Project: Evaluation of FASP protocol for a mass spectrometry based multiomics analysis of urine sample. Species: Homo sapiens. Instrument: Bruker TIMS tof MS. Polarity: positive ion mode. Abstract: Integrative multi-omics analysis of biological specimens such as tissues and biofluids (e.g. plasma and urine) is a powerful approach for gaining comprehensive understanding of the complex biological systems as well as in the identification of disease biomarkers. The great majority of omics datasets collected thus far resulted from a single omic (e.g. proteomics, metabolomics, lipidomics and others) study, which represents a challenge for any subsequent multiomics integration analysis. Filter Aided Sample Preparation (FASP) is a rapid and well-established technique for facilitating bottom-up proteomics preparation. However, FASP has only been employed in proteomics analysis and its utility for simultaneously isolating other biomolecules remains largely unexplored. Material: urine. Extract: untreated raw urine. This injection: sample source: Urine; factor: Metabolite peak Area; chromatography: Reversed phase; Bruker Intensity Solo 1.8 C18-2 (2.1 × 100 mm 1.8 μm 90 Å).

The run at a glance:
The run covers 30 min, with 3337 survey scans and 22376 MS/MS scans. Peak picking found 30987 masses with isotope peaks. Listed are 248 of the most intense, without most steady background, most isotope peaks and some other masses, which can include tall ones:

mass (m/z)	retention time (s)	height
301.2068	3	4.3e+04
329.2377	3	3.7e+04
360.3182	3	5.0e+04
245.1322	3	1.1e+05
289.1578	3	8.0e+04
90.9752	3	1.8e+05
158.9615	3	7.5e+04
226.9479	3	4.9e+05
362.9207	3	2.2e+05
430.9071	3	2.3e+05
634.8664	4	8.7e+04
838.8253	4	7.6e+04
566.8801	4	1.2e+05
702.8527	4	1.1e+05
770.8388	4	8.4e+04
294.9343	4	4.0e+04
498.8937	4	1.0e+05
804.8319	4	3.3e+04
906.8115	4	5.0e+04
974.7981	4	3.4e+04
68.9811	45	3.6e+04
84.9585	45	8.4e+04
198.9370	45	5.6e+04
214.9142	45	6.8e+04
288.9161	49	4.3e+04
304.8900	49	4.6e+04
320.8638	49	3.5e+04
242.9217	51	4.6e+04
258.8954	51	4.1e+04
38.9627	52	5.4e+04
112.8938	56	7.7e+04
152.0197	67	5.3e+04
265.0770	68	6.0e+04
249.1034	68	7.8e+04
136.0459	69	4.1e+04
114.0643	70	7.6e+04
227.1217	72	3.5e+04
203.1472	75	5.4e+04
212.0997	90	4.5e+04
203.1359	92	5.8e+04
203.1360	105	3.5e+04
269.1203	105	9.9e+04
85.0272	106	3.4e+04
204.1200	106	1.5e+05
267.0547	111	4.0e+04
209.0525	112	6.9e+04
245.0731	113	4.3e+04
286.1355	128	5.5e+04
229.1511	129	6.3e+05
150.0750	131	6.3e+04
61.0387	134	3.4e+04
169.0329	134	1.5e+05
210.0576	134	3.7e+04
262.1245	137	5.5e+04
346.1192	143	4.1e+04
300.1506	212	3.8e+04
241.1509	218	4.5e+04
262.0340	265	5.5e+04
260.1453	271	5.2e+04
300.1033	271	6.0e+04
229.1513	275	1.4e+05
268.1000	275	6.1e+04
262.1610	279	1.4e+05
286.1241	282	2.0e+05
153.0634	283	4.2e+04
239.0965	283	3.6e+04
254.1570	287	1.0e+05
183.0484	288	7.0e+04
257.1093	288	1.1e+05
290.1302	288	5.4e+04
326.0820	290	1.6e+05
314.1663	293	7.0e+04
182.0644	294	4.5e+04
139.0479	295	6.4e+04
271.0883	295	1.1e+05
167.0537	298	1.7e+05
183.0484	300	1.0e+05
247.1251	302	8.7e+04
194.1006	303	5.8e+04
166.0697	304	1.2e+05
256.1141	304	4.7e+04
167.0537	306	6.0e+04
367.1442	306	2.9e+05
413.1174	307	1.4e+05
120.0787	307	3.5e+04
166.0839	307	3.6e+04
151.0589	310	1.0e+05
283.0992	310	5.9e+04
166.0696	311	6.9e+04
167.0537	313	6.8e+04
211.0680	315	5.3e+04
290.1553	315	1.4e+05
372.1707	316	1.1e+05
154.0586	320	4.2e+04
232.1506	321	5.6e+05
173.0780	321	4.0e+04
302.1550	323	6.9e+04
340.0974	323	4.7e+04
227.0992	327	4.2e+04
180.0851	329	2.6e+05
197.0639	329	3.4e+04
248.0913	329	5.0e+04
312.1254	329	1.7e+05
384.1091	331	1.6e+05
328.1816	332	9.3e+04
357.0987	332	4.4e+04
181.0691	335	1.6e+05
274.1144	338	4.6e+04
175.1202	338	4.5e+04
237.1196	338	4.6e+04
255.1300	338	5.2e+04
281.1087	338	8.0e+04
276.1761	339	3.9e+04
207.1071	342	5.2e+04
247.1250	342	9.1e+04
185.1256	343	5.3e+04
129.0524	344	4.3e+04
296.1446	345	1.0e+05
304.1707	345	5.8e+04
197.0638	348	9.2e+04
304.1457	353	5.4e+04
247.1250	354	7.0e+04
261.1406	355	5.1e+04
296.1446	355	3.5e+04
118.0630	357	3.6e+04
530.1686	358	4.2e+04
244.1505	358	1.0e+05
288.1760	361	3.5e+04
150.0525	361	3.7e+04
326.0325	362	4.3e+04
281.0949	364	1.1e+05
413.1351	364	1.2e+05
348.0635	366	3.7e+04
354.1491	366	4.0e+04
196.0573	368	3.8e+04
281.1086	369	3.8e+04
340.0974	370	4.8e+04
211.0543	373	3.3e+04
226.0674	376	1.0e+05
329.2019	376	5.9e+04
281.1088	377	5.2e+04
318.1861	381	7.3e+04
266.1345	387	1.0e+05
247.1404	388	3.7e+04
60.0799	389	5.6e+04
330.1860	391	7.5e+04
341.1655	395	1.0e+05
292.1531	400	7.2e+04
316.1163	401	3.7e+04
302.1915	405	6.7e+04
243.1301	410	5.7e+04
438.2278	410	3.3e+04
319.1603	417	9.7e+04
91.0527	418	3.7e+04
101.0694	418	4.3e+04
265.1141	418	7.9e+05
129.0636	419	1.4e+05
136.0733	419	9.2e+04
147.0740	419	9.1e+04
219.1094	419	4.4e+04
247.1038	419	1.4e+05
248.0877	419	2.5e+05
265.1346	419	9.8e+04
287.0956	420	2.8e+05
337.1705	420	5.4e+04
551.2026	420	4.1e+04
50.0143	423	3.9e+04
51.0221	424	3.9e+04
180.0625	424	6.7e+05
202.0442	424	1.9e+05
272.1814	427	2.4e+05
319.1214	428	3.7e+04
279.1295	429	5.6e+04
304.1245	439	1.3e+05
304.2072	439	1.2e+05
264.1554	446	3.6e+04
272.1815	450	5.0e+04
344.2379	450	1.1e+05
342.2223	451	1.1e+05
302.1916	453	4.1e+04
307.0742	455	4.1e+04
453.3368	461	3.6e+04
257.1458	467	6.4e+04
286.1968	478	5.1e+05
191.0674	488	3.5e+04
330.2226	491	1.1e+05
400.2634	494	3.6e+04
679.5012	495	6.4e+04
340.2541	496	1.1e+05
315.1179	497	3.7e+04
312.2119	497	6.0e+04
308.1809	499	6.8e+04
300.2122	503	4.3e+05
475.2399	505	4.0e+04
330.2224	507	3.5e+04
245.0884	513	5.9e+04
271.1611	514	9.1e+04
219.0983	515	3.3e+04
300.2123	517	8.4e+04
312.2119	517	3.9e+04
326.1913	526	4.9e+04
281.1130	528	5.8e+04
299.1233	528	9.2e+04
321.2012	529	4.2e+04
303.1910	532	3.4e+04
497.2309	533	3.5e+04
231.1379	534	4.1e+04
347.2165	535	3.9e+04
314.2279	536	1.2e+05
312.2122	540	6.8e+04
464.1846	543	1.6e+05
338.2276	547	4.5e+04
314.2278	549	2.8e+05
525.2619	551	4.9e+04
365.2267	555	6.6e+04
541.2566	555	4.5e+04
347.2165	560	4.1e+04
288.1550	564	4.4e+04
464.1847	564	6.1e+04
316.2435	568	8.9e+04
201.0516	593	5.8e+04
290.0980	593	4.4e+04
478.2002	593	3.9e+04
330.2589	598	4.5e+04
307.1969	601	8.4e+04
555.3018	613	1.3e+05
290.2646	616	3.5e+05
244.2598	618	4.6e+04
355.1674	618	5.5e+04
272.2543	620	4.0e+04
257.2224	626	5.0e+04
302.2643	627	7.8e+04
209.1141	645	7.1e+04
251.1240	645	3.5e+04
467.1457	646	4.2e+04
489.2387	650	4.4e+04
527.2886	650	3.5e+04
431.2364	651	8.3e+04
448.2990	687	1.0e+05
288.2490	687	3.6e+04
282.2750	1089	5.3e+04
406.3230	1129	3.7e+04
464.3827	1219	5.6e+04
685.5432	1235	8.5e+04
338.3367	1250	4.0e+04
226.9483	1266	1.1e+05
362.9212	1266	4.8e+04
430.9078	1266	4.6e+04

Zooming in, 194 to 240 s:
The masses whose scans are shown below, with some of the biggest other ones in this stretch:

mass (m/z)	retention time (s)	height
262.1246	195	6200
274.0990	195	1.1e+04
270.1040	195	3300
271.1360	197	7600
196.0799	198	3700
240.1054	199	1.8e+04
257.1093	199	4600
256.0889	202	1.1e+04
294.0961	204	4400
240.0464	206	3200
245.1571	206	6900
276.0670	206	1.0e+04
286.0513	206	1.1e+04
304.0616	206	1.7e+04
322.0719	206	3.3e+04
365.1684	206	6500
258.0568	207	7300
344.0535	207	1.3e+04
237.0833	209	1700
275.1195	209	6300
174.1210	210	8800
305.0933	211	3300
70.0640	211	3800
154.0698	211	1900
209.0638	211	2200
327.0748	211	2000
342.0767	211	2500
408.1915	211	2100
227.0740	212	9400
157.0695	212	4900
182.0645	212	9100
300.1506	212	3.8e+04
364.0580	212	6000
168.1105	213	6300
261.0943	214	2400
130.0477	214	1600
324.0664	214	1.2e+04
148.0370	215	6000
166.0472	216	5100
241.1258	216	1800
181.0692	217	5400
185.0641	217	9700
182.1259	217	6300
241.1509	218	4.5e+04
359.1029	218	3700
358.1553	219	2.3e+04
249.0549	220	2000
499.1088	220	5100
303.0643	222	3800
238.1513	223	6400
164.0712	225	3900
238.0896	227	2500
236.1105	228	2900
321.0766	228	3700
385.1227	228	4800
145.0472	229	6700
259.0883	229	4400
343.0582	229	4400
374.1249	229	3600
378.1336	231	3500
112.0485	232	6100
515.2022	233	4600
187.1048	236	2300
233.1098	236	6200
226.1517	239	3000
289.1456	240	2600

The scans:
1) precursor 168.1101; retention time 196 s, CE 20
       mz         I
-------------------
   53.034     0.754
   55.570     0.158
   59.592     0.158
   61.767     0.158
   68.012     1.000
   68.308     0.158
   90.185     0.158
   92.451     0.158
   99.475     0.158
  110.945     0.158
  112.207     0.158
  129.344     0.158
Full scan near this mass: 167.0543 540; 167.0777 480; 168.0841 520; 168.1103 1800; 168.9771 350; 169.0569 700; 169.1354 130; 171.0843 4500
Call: Ion formula probably C8H14N3O+. A better scan would help confirm this. Some main peaks are unassigned, so the spectrum may be mixed.

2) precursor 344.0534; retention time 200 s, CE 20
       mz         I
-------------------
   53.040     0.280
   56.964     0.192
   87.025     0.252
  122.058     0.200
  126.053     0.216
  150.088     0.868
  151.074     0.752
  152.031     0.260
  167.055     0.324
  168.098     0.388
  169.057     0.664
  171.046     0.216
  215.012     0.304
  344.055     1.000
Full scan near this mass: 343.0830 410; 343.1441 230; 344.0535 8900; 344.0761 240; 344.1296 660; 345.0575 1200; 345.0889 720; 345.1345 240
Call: Mass differences fit C5H7NO3 to 215.012. Likely formula C11H15NO10 ([M+Na]+, ion C11H15NNaO10+). (p = 0.87) Class: Carboxylic acids and derivatives. Another ion of the same compound would help confirm this.

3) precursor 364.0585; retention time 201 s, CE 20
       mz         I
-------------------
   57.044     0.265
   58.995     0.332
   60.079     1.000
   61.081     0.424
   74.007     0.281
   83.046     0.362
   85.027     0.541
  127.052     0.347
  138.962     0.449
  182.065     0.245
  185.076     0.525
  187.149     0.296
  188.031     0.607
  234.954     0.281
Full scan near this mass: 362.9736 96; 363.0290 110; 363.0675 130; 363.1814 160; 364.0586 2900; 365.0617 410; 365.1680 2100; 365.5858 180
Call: Small ions: 60.079 C3H10N+, 57.044 C2H5N2+.

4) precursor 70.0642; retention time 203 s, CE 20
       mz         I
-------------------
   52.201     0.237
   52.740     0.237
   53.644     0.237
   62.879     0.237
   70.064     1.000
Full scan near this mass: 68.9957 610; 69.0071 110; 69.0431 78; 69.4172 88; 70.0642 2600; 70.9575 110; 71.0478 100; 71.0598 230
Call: The ion is C4H8N+. A better scan would help confirm this.

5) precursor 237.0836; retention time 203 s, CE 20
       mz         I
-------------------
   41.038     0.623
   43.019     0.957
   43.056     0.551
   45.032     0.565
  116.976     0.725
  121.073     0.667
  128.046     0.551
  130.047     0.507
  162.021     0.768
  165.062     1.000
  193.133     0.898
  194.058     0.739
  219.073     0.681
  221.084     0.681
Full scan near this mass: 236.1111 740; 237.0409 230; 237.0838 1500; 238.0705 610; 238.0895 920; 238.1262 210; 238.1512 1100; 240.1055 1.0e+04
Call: Mass differences fit H2O to 219.073. Small ions: 45.032 C2H5O+, 43.056 C3H7+, 43.019 C2H3O+, 41.038 C3H5+.

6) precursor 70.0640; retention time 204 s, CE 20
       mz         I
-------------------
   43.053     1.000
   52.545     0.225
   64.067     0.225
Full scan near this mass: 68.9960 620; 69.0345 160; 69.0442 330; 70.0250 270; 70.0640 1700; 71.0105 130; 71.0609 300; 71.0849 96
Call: Mass differences fit HCN to 43.053. The ion is C4H8N+. Possibly formed in the source. (p = 0.98)

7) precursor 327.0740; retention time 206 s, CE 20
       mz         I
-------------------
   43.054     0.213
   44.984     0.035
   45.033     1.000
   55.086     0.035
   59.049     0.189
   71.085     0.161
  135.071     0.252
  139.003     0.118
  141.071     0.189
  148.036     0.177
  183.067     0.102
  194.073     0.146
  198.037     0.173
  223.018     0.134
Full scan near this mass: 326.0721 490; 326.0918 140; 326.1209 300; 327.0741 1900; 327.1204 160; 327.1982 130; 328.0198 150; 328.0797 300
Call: Small ions: 71.085 C5H11+, 59.049 C3H7O+, 45.033 C2H5O+, 43.054 C3H7+. Ranked ion formulas (unconfirmed): C15H16N2NaO3S+ 0.12.

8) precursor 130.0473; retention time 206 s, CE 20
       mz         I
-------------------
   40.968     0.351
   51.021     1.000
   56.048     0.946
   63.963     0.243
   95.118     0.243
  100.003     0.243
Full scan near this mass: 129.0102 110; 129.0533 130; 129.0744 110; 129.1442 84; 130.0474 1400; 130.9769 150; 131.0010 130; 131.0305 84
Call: Mass differences fit C2H2O3 to 56.048. Small ions: 56.048 C3H6N+.

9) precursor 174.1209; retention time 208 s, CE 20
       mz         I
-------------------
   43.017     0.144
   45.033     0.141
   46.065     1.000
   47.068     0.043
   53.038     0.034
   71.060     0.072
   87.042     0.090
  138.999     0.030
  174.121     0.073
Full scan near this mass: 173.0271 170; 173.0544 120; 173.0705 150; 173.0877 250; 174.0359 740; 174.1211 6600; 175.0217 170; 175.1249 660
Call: Likely formula C7H15N3O2 ([M+H]+, ion C7H16N3O2+). (p = 0.90).
Possible structures for C7H15N3O2 [M+H]+ (probability):
- 4-[[amino(dimethylamino)methylidene]amino]butanoic acid, CN(C)C(N)=NCCCC(=O)O (45%)
- other (55%)

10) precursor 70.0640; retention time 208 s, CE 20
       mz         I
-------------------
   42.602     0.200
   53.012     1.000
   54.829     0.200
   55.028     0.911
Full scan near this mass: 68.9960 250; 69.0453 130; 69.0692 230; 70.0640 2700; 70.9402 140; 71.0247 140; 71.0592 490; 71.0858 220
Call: The ion is C4H8N+. A better scan would help confirm this. Some main peaks are unassigned, so the spectrum may be mixed.

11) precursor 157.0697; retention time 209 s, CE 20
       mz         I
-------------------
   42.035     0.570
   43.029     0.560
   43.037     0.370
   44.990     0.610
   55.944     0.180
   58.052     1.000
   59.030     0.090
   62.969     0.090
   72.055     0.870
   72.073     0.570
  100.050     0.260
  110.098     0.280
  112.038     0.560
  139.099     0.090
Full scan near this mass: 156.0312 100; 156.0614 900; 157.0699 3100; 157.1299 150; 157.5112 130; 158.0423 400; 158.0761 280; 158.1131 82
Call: Likely formula C5H8N4O2 ([M+H]+, ion C5H9N4O2+). A better scan would help confirm this. (p = 0.89).
Possible structures for C5H8N4O2 [M+H]+ (probability):
- 6-amino-2,4-dimethyl-1,2,4-triazine-3,5-dione, Cn1nc(N)c(=O)n(C)c1=O (9%)
- 5,6-diamino-1-methylpyrimidine-2,4-dione, Cn1c(N)c(N)c(=O)[nH]c1=O (3%)
- other (88%)

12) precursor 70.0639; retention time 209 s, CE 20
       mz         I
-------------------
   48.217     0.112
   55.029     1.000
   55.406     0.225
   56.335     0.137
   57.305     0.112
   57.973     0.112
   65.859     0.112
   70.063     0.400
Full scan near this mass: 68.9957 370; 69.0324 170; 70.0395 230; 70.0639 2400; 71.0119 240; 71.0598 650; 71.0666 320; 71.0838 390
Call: The ion is C4H8N+. A better scan would help confirm this. Some main peaks are unassigned, so the spectrum may be mixed.

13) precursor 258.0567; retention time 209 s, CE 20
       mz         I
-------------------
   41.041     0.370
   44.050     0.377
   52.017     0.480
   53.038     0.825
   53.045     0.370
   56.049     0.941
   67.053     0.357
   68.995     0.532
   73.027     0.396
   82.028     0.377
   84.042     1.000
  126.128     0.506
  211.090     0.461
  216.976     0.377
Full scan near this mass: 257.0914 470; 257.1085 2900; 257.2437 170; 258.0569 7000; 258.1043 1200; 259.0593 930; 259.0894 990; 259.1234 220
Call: Ion formula probably C10H12NO7+. Possibly formed in the source. (p = 0.85)

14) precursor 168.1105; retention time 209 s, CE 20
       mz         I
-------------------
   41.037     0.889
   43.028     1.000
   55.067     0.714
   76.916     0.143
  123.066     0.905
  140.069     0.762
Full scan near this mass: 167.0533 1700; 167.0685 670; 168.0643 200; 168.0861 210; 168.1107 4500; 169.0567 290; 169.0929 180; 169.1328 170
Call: Ion formula probably C8H14N3O+. A better scan would help confirm this. (p = 0.71)

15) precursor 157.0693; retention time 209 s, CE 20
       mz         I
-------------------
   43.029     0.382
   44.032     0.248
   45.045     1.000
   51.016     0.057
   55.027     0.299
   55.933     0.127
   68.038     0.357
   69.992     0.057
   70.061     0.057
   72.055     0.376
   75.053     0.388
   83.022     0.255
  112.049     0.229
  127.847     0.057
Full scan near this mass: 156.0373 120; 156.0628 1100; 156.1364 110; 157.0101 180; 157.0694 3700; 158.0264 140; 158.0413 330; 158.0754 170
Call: Mass differences fit CH3NO to 112.049. Likely formula C5H8N4O2 ([M+H]+, ion C5H9N4O2+). A better scan would help confirm this. (p = 0.91).
Possible structures for C5H8N4O2 [M+H]+ (probability):
- 6-amino-2,4-dimethyl-1,2,4-triazine-3,5-dione, Cn1nc(N)c(=O)n(C)c1=O (9%)
- 5,6-diamino-1-methylpyrimidine-2,4-dione, Cn1c(N)c(N)c(=O)[nH]c1=O (3%)
- other (88%)

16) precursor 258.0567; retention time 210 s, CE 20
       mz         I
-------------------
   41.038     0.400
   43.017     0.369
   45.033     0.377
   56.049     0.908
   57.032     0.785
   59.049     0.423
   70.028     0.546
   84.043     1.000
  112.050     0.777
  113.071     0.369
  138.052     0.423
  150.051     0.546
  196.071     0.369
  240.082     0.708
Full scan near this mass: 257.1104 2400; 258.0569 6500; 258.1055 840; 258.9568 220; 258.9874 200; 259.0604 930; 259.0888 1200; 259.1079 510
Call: Ion formula probably C10H12NO7+. Possibly formed in the source. (p = 0.85)

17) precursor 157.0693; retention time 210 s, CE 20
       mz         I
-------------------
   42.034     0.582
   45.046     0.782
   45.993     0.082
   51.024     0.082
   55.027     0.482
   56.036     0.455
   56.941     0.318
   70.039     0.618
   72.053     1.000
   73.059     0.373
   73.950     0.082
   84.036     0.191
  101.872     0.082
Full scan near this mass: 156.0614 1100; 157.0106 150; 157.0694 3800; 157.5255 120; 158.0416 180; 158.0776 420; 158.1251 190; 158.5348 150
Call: Likely formula C5H8N4O2 ([M+H]+, ion C5H9N4O2+). A better scan would help confirm this. (p = 0.88).
Possible structures for C5H8N4O2 [M+H]+ (probability):
- 6-amino-2,4-dimethyl-1,2,4-triazine-3,5-dione, Cn1nc(N)c(=O)n(C)c1=O (8%)
- 5,6-diamino-1-methylpyrimidine-2,4-dione, Cn1c(N)c(N)c(=O)[nH]c1=O (3%)
- other (89%)

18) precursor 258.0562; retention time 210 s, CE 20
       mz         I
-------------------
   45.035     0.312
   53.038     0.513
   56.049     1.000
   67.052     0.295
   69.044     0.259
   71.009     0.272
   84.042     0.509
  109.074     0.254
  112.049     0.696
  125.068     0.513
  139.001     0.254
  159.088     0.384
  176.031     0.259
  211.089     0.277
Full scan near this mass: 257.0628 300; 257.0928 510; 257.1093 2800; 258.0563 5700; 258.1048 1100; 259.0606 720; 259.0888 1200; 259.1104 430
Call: Ion formula probably C10H12NO7+. Possibly formed in the source. (p = 0.72)

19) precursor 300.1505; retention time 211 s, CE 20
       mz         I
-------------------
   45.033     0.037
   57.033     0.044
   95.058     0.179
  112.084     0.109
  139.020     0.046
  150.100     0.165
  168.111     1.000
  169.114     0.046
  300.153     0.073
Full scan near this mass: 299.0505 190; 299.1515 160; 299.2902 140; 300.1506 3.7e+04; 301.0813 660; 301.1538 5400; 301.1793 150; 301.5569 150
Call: Mass differences fit C5H8O4 to 168.111. Likely formula C13H21N3O5 ([M+H]+, ion C13H22N3O5+). (p = 0.89).
Possible structures for C13H21N3O5 [M+H]+ (probability):
- CCC(=O)NCCc1cn(C2OC(CO)C(O)C2O)cn1 (35%)
- other (65%)

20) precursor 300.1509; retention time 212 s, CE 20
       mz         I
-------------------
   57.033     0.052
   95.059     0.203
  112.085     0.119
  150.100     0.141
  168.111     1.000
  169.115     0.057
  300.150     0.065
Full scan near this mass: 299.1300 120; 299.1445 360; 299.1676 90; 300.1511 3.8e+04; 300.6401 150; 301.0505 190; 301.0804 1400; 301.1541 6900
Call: Likely formula C13H21N3O5 ([M+H]+, ion C13H22N3O5+). (p = 0.91).
Possible structures for C13H21N3O5 [M+H]+ (probability):
- CCC(=O)NCCc1cn(C2OC(CO)C(O)C2O)cn1 (35%)
- other (65%)

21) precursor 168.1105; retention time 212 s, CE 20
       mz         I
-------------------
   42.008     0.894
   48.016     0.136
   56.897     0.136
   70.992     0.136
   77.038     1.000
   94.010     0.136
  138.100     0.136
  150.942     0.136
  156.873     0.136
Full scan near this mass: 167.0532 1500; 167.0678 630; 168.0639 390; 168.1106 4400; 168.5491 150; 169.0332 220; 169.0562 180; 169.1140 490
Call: Elutes with scan 19, which has this ion among its fragments, so it may be a piece formed before the scan. From this scan alone: Mass differences fit CH2O to 138.100. Ranked ion formulas (unconfirmed): C8H14N3O+ 0.19.

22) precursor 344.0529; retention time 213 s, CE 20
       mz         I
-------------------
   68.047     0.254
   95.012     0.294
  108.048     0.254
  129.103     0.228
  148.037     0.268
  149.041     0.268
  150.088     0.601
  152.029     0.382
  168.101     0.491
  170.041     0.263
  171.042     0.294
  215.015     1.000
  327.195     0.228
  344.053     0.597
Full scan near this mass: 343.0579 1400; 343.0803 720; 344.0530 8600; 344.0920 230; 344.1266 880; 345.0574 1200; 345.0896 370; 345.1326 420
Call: Likely formula C11H15NO10 ([M+Na]+, ion C11H15NNaO10+). Another ion of the same compound would help confirm this. (p = 0.89)

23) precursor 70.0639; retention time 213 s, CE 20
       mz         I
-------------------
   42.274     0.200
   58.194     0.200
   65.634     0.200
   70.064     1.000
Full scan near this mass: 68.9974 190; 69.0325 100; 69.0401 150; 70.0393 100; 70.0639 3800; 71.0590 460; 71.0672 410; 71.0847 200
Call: The ion is C4H8N+. A better scan would help confirm this.

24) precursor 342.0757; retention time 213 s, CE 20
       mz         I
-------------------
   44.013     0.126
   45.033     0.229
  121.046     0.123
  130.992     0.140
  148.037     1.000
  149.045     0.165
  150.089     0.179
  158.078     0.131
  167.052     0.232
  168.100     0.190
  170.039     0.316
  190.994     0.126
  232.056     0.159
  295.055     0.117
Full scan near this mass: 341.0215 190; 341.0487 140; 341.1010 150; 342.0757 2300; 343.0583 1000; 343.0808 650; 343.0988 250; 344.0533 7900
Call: Ion formula probably C14H16NO9+. A better scan would help confirm this. (p = 0.78)

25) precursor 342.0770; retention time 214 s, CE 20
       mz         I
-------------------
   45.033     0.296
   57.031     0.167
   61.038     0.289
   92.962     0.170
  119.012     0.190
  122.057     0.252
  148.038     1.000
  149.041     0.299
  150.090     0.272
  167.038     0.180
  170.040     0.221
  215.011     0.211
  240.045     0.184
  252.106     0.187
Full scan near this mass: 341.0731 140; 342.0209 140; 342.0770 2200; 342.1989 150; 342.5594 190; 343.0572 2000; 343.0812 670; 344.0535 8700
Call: Ion formula probably C14H16NO9+. A better scan would help confirm this.

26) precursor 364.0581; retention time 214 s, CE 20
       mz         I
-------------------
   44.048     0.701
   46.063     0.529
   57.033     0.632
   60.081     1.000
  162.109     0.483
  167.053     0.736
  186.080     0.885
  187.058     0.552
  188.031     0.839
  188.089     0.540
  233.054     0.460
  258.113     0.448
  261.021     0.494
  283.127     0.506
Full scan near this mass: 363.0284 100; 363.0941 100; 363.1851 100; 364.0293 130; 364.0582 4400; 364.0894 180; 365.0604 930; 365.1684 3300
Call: Small ions: 60.081 C3H10N+, 57.033 C3H5O+, 46.063 C2H8N+, 44.048 C2H6N+.

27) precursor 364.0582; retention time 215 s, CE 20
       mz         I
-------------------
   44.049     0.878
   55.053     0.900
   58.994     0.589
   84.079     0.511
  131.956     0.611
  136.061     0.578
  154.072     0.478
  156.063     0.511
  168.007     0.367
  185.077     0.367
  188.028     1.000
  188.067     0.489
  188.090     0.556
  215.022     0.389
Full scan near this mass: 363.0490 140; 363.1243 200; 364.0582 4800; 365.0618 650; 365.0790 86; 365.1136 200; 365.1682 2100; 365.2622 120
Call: Mass differences fit C6H8O6 to 188.028. Small ions: 84.079 C5H10N+, 55.053 C4H7+, 44.049 C2H6N+. Possible markers: 84.079 (lysine or pipecolate immonium).

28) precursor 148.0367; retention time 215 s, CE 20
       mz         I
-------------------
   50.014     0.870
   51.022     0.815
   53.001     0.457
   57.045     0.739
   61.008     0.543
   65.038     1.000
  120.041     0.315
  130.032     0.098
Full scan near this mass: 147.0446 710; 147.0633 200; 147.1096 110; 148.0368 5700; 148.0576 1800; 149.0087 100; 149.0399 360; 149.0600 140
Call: Mass differences fit CO to 120.041. Ion formula probably C8H6NO2+. Another ion of the same compound would help confirm this. (p = 0.67)

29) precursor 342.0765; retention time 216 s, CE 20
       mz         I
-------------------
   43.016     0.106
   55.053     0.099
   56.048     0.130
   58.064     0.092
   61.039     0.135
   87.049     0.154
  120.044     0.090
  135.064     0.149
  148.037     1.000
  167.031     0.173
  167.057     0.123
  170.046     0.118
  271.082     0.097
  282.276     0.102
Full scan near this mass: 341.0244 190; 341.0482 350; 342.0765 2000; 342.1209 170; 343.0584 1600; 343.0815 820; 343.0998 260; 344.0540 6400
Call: Small ions: 58.064 C3H8N+, 56.048 C3H6N+, 55.053 C4H7+, 43.016 C2H3O+.

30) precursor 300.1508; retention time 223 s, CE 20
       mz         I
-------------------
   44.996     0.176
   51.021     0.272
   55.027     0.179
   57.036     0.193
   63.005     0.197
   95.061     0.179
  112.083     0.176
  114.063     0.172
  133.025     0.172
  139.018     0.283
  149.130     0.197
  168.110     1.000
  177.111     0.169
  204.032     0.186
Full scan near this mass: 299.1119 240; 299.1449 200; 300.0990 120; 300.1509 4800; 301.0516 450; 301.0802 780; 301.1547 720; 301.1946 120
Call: Mass differences fit C5H8O4 to 168.110. Likely formula C13H21N3O5 ([M+H]+, ion C13H22N3O5+). A better scan would help confirm this. (p = 0.73).
Possible structures for C13H21N3O5 [M+H]+ (probability):
- CCC(=O)NCCc1cn(C2OC(CO)C(O)C2O)cn1 (30%)
- other (70%)

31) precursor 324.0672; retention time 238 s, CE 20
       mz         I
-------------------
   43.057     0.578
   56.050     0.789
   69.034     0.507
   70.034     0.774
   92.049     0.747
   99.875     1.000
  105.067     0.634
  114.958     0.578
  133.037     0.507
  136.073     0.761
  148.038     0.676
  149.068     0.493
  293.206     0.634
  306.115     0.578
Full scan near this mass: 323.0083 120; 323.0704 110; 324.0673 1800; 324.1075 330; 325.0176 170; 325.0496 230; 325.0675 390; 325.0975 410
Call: Mass differences fit C6H8O6 to 148.038. Small ions: 56.050 C3H6N+.

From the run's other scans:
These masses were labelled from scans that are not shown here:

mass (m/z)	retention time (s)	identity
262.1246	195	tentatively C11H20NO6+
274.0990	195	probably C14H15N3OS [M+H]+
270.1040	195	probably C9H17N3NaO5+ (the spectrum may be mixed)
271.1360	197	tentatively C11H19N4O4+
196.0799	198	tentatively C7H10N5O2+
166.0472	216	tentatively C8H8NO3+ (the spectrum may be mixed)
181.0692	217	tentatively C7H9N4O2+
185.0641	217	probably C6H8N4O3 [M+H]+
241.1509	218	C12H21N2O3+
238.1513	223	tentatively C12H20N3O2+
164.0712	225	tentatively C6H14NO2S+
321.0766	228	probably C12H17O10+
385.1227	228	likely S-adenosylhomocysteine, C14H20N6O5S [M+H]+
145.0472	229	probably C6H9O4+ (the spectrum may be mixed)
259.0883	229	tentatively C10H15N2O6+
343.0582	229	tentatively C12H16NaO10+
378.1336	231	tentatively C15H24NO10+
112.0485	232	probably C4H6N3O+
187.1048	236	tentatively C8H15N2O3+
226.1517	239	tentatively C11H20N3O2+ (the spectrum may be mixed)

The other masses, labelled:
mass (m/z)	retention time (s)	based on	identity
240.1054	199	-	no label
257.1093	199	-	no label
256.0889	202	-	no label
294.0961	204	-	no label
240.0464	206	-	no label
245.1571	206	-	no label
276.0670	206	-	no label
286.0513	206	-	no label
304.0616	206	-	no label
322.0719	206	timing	probably [M+H]+ of the molecule that gives 344.0535 (C11H15NO10)
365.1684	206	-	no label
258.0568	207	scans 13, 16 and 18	tentatively C10H12NO7+
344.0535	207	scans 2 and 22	probably C11H15NO10 [M+Na]+
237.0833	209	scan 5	no label
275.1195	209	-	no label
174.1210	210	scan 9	probably C7H15N3O2 [M+H]+
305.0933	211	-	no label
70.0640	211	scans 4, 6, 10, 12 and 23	probably C4H8N+
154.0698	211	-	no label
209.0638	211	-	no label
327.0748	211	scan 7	no label
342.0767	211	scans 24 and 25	tentatively C14H16NO9+
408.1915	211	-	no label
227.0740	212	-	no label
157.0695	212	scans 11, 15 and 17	probably C5H8N4O2 [M+H]+
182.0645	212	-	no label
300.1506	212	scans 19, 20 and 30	probably C13H21N3O5 [M+H]+
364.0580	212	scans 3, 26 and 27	no label
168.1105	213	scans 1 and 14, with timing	C8H14N3O+, probably an in-source fragment of the molecule that gives 300.1506 (C13H21N3O5)
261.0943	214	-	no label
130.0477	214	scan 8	no label
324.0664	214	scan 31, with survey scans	probably an isotope peak of 322.0719
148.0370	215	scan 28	tentatively C8H6NO2+
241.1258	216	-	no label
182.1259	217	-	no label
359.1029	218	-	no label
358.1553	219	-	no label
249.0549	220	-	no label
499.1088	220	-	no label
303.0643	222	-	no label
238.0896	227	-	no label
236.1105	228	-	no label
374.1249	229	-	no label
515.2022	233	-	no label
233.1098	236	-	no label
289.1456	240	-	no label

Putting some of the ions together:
- At 207 s, 2 masses probably come from one molecule, C11H15NO10: 344.0535 [M+Na]+ and 322.0719 [M+H]+.
- At 212 s, 2 masses probably come from one molecule, C13H21N3O5: 300.1506 [M+H]+ and 168.1105 fragment.